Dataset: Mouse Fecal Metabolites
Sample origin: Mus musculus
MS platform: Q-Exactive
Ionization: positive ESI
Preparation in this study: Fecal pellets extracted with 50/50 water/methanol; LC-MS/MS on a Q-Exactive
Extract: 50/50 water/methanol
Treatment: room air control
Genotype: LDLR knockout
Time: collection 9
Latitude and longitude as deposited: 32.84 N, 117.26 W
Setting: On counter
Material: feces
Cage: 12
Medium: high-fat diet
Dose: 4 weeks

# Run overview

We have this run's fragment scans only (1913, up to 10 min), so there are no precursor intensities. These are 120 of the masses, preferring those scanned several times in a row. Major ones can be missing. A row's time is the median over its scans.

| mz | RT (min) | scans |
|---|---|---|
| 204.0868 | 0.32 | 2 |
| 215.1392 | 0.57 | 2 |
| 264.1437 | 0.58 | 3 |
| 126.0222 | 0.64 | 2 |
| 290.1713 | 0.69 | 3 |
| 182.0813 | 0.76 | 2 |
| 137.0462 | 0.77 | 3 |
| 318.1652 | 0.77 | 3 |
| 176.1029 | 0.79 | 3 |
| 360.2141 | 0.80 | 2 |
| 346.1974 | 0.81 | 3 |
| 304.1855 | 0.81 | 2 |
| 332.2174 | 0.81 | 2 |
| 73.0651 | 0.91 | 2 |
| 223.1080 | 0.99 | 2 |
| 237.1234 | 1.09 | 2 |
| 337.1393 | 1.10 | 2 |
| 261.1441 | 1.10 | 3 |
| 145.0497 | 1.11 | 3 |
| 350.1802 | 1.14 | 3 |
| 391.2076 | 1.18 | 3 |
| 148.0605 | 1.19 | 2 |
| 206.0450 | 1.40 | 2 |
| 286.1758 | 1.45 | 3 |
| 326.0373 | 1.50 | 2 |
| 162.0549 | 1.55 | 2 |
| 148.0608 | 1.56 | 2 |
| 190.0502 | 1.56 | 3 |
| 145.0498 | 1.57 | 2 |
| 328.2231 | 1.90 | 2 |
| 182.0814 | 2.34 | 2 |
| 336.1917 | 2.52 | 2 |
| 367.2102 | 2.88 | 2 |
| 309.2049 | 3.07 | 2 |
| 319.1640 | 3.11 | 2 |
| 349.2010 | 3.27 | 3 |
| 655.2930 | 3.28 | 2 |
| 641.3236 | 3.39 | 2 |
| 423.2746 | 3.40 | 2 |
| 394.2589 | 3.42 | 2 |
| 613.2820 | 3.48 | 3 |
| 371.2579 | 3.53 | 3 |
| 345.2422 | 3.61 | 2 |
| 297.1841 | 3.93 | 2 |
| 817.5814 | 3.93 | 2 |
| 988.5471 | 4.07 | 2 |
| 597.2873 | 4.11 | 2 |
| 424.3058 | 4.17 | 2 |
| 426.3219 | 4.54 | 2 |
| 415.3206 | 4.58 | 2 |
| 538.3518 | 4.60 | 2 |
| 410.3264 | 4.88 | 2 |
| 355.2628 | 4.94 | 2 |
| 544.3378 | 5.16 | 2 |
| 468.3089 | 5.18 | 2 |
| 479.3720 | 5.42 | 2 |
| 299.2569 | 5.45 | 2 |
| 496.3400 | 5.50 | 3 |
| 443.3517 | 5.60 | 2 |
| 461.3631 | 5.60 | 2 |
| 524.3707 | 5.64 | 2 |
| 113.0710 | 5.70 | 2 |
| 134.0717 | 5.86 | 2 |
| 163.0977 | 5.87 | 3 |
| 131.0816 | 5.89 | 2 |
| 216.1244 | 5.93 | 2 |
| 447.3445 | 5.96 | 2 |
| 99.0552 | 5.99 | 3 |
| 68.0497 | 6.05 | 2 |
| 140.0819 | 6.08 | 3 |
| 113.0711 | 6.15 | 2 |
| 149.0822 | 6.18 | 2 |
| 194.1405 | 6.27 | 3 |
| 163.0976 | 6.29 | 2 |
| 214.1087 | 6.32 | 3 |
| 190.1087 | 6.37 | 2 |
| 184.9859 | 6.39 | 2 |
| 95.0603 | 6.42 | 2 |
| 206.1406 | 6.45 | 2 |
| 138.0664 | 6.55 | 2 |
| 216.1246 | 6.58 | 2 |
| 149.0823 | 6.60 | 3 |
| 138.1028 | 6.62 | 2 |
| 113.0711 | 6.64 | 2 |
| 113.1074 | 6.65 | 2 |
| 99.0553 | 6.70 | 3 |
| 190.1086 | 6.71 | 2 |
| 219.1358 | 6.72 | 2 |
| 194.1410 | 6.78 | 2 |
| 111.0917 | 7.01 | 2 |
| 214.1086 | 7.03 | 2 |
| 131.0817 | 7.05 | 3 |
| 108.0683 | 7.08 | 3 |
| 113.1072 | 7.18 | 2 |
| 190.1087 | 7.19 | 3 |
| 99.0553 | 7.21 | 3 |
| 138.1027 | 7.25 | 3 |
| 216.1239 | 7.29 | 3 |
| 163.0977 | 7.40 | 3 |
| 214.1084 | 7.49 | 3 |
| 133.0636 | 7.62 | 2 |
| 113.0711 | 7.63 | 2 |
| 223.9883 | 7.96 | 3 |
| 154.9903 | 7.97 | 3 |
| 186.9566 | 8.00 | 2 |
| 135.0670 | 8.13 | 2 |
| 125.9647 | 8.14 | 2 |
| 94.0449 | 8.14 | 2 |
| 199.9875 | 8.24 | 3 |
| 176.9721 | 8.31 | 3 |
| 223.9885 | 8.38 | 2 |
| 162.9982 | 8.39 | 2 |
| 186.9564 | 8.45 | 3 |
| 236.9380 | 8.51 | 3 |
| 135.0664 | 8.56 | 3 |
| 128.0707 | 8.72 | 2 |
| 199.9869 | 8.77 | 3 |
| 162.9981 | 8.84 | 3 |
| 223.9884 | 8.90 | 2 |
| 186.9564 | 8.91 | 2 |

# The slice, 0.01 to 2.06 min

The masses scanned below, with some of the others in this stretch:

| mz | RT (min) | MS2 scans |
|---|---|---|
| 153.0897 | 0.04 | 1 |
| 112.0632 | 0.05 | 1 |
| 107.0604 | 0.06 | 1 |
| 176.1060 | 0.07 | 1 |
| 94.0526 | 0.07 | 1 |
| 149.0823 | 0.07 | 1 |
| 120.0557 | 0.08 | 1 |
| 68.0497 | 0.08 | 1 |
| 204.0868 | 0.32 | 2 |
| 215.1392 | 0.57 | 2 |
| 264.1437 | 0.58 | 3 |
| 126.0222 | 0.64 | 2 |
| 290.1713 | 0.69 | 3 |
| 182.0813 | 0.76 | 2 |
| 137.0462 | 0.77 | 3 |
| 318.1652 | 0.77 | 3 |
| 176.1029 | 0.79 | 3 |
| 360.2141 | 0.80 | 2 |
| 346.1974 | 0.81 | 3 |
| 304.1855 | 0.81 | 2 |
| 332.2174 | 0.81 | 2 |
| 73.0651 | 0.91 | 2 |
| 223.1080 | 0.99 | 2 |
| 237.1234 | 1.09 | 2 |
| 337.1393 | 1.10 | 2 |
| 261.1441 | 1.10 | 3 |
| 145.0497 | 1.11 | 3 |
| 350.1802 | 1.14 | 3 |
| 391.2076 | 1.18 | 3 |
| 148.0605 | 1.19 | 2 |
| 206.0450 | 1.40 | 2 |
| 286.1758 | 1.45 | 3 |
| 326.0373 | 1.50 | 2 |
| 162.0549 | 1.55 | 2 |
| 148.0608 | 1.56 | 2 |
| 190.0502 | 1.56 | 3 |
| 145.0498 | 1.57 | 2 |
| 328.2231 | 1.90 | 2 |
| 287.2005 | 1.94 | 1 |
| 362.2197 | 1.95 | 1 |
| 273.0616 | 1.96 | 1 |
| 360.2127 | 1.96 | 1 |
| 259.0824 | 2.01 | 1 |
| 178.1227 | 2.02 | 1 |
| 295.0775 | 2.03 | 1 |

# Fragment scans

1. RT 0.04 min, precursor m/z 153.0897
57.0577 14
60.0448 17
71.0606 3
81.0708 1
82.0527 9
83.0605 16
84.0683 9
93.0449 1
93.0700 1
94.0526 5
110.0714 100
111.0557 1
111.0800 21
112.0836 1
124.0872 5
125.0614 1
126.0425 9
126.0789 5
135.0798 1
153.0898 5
Losses from the precursor: C2H2O to 111.0800. Fragments with one fitting formula: 83.0605 C4H7N2+.

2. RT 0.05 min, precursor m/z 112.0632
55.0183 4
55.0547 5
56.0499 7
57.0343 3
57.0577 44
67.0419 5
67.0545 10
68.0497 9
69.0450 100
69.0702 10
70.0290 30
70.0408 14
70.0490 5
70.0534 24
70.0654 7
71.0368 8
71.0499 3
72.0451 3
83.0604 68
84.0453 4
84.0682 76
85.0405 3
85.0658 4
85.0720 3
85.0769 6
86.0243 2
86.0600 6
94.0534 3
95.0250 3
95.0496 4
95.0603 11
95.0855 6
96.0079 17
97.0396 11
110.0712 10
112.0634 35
Losses from the precursor: CO to 84.0682, C2H2O to 70.0534. Fragments with one fitting formula: 97.0396 C4H5N2O+, 95.0603 C5H7N2+, 83.0604 C4H7N2+, 70.0654 C4H8N+, 70.0290 C3H4NO+, 69.0450 C3H5N2+, 68.0497 C4H6N+, 67.0545 C5H7+, 56.0499 C3H6N+.

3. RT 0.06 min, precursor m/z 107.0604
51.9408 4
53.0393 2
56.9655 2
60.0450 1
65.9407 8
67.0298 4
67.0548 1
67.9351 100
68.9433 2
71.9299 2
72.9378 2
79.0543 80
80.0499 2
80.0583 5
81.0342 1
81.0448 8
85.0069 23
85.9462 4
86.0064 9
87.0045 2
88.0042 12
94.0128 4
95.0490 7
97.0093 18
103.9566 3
Ion formula probably C6H7N2+. Some main peaks are unassigned, so the spectrum may be mixed.

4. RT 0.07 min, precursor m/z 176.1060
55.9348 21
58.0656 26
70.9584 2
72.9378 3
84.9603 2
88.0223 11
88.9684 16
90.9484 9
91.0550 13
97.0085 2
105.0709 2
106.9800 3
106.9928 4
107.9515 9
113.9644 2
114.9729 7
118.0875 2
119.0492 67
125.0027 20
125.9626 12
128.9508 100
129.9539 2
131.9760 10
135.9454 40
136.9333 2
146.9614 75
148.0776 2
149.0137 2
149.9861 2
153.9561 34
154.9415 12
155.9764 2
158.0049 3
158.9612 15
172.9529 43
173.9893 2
Fragments with one fitting formula: 91.0550 C7H7+, 58.0656 C3H8N+.

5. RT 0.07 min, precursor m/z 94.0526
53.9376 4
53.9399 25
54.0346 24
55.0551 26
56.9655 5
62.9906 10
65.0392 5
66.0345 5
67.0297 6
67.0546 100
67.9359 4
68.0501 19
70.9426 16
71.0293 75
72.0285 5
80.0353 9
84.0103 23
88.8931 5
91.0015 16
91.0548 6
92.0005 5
Fragments with one fitting formula: 67.0297 C3H3N2+, 54.0346 C3H4N+.

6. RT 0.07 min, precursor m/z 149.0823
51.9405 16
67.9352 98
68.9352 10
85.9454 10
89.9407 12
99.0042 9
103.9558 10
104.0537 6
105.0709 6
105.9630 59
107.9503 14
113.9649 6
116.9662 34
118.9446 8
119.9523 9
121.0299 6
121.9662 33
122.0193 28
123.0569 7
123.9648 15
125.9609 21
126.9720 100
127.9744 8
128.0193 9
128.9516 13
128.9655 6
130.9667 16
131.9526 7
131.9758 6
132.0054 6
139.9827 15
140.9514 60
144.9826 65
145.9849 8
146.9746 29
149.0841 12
Reads as inorganic or metal-containing ion. This scan alone may not settle the call.

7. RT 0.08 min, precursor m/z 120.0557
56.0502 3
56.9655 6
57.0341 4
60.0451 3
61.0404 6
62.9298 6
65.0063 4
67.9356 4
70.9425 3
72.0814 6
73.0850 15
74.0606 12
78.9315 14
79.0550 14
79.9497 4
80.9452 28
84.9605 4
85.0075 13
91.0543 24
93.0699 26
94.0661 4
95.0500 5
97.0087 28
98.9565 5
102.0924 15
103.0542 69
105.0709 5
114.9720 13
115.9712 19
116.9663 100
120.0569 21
Composition C6H6N3+; not identified further. This scan alone may not settle the call. Some main peaks are unassigned, so the spectrum may be mixed.

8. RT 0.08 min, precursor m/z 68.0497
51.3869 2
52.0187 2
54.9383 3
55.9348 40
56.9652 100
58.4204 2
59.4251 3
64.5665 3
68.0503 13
Ion formula probably C4H6N+. Possibly formed in the source. Some main peaks are unassigned, so the spectrum may be mixed.

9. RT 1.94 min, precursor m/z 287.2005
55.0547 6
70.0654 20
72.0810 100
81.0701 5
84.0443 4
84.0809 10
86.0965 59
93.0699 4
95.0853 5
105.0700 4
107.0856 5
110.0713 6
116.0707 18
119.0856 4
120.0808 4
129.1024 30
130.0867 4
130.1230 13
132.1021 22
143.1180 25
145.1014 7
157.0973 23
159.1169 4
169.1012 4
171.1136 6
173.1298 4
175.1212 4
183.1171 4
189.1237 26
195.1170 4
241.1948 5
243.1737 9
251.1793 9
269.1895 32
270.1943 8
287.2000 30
Losses from the precursor: H2O to 269.1895. Fragments with one fitting formula: 145.1014 C11H13+, 107.0856 C8H11+, 95.0853 C7H11+, 86.0965 C5H12N+, 84.0809 C5H10N+, 72.0810 C4H10N+, 70.0654 C4H8N+, 55.0547 C4H7+. Often a marker: 86.0965 (leucine or isoleucine immonium), 70.0654 (proline immonium); isomers are possible.

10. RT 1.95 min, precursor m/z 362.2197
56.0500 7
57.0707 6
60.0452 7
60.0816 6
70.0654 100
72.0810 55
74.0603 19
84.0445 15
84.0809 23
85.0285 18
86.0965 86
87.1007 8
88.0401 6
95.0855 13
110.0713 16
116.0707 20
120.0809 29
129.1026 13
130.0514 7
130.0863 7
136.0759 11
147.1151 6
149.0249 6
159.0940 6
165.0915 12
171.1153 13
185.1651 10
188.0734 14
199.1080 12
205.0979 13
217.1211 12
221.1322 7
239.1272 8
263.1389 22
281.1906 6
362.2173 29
Fragments with one fitting formula: 120.0809 C8H10N+, 116.0707 C5H10NO2+, 95.0855 C7H11+, 88.0401 C3H6NO2+, 86.0965 C5H12N+, 85.0285 C4H5O2+, 84.0809 C5H10N+, 84.0445 C4H6NO+, 74.0603 C3H8NO+, 72.0810 C4H10N+, 70.0654 C4H8N+, 60.0816 C3H10N+, 60.0452 C2H6NO+, 57.0707 C4H9+, 56.0500 C3H6N+. Often a marker: 120.0809 (phenylalanine immonium), 86.0965 (leucine or isoleucine immonium), 85.0285 (the acylcarnitine marker); isomers are possible.

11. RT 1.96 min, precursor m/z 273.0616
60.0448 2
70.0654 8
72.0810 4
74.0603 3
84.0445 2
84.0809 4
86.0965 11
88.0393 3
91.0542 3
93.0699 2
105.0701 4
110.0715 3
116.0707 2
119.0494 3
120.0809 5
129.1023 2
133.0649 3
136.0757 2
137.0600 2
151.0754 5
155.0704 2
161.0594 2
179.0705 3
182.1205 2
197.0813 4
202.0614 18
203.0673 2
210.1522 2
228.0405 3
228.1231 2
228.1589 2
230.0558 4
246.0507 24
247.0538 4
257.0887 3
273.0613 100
Ion formula probably C12H9N4O4+. This scan alone may not settle the call.

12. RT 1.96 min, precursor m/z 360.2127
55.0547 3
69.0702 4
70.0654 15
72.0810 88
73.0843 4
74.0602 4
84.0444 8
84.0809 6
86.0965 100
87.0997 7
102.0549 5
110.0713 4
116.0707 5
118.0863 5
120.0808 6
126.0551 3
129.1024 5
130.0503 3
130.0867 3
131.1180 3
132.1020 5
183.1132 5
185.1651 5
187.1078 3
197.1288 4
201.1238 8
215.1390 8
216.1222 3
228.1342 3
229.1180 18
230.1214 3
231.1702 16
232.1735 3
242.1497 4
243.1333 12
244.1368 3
Likely formula C16H29N3O6 ([M+H]+, ion C16H30N3O6+).
Possible structures for C16H29N3O6 [M+H]+ (probability): Val-Glu-Ile, CCC(C)C(NC(=O)C(CCC(=O)O)NC(=O)C(N)C(C)C)C(=O)O: 0.07; Glu-Val-Ile, CCC(C)C(NC(=O)C(NC(=O)C(N)CCC(=O)O)C(C)C)C(=O)O: 0.03; not listed: 0.90
Peak formulas, by exact mass: 243.1333 C11H19N2O4+; 242.1497 C11H20N3O3+; 231.1702 C11H23N2O3+; 229.1180 C10H17N2O4+; 215.1390 C10H19N2O3+; 201.1238 C9H17N2O3+; 197.1288 C10H17N2O2+; 185.1651 C10H21N2O+; 183.1132 C9H15N2O2+; 132.1020 C6H14NO2+; 129.1024 C6H13N2O+; 120.0808 C8H10N+; 118.0863 C5H12NO2+; 116.0707 C5H10NO2+; 102.0549 C4H8NO2+; 86.0965 C5H12N+; 84.0809 C5H10N+; 84.0444 C4H6NO+; 72.0810 C4H10N+; 70.0654 C4H8N+

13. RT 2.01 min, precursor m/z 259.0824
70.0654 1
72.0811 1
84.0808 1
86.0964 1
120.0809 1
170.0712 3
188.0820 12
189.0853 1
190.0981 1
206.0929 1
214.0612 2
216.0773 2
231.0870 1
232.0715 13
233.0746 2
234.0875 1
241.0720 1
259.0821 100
Likely formula C12H10N4O3 ([M+H]+, ion C12H11N4O3+). Class: Pteridines and derivatives.
Possible structures for C12H10N4O3 [M+H]+ (probability): 11-hydroxylumichrome, Cc1cc2nc3[nH]c(=O)[nH]c(=O)c3nc2cc1CO: 0.17; 8-methoxy-7-methyl-1H-benzo[g]pteridine-2,4-dione, COc1cc2nc3[nH]c(=O)[nH]c(=O)c3nc2cc1C: 0.04; 8-(hydroxymethyl)-7-methyl-1H-benzo[g]pteridine-2,4-dione, Cc1cc2nc3c(=O)[nH]c(=O)nc-3[nH]c2cc1CO (in silico): 0.03; not listed: 0.76
Peak formulas, by exact mass: 259.0821 precursor; 241.0720 C12H9N4O2+; 232.0715 C11H10N3O3+; 231.0870 C11H11N4O2+; 216.0773 C11H10N3O2+; 214.0612 C11H8N3O2+; 188.0820 C10H10N3O+; 170.0712 C10H8N3+

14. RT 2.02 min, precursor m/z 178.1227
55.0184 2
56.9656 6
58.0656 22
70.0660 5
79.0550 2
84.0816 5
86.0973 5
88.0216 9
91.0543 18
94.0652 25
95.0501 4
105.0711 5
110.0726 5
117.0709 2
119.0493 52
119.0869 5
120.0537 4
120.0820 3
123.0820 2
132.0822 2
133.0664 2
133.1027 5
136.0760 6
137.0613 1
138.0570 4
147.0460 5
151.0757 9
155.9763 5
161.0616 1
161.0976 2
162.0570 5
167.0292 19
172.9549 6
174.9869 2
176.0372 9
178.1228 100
Likely formula C11H15NO ([M+H]+, ion C11H16NO+).
Possible structures for C11H15NO [M+H]+ (probability): N-(4-propan-2-ylphenyl)acetamide, CC(=O)Nc1ccc(C(C)C)cc1: 0.09; 3-methyl-N-phenylbutanamide, CC(C)CC(=O)Nc1ccccc1: 0.07; 4-methyl-N-propan-2-ylbenzamide, Cc1ccc(C(=O)NC(C)C)cc1: 0.04; not listed: 0.80
Peak formulas, by exact mass: 178.1228 precursor; 136.0760 C8H10NO+; 119.0493 C8H7O+; 95.0501 C6H7O+; 94.0652 C6H8N+; 91.0543 C7H7+; 86.0973 C5H12N+; 84.0816 C5H10N+; 70.0660 C4H8N+; 58.0656 C3H8N+

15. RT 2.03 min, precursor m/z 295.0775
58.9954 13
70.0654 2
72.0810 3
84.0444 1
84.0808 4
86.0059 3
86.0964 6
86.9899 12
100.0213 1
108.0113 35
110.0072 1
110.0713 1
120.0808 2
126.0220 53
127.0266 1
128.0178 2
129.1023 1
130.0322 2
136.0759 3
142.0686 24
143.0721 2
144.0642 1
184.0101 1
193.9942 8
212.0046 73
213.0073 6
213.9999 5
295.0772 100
Likely formula C10H18N2O4S2 ([M+H]+, ion C10H19N2O4S2+). Class: Carboxylic acids and derivatives.
Possible structures for C10H18N2O4S2 [M+H]+ (probability): CCC(C)C1=NC(C(=O)NCCS(=O)(=O)O)CS1: 0.48; not listed: 0.52
Peak formulas, by exact mass: 295.0772 precursor; 213.9999 C8H8NO2S2+; 212.0046 C5H10NO4S2+; 193.9942 C5H8NO3S2+; 142.0686 C7H12NS+; 126.0220 C2H8NO3S+; 108.0113 C2H6NO2S+; 86.9899 C3H3OS+; 86.0964 C5H12N+; 86.0059 C3H4NS+; 84.0808 C5H10N+; 58.9954 C2H3S+

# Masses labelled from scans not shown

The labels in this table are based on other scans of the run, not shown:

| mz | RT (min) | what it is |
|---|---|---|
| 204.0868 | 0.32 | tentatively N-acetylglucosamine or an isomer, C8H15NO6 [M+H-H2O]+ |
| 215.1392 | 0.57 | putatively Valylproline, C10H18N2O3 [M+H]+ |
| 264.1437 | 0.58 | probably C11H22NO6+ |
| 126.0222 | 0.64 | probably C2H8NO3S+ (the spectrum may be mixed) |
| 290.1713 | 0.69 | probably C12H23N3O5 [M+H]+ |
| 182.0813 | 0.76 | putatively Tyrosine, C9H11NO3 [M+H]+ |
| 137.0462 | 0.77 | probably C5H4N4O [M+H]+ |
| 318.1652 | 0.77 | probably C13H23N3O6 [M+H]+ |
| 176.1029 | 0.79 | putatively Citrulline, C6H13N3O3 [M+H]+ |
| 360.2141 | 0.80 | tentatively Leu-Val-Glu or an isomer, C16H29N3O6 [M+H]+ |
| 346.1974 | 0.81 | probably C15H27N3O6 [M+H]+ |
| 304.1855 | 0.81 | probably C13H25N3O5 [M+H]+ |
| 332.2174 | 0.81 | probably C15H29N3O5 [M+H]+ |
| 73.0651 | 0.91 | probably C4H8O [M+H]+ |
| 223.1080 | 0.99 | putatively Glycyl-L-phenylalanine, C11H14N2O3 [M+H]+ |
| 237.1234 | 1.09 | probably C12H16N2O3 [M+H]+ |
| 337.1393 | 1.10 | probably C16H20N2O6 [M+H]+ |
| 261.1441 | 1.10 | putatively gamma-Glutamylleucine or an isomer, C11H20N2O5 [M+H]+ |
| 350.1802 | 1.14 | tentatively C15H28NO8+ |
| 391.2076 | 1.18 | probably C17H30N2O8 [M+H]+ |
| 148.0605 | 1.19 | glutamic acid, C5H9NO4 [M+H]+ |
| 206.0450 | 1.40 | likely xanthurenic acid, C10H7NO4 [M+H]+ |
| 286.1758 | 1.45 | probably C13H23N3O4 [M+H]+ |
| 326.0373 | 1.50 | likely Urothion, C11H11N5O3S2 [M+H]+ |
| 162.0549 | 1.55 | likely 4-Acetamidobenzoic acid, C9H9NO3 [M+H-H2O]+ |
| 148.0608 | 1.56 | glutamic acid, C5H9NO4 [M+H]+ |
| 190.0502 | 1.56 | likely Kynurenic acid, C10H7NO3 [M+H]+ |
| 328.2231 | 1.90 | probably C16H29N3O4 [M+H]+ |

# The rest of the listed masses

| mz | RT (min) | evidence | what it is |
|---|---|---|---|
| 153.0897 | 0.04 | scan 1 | unknown |
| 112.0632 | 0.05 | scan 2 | unknown |
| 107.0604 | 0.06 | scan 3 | tentatively C6H7N2+ (the spectrum may be mixed) |
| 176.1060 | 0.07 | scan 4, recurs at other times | unknown (perhaps background, or a peak's tail) |
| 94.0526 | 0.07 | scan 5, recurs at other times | unknown (perhaps background, or a peak's tail) |
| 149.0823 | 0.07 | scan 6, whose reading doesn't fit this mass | unknown |
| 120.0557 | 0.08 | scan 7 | probably C6H6N3+ (the spectrum may be mixed) |
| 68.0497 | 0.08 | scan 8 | tentatively C4H6N+ (the spectrum may be mixed) |
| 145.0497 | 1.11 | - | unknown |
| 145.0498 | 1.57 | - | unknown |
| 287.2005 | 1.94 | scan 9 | unknown |
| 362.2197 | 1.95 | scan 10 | unknown |
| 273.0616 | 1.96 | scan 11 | tentatively C12H9N4O4+ |
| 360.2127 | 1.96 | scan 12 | probably C16H29N3O6 [M+H]+ |
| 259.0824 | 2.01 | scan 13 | probably C12H10N4O3 [M+H]+ |
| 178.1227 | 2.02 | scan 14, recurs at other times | probably C11H15NO [M+H]+ (perhaps background, or a peak's tail) |
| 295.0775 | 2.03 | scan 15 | probably C10H18N2O4S2 [M+H]+ |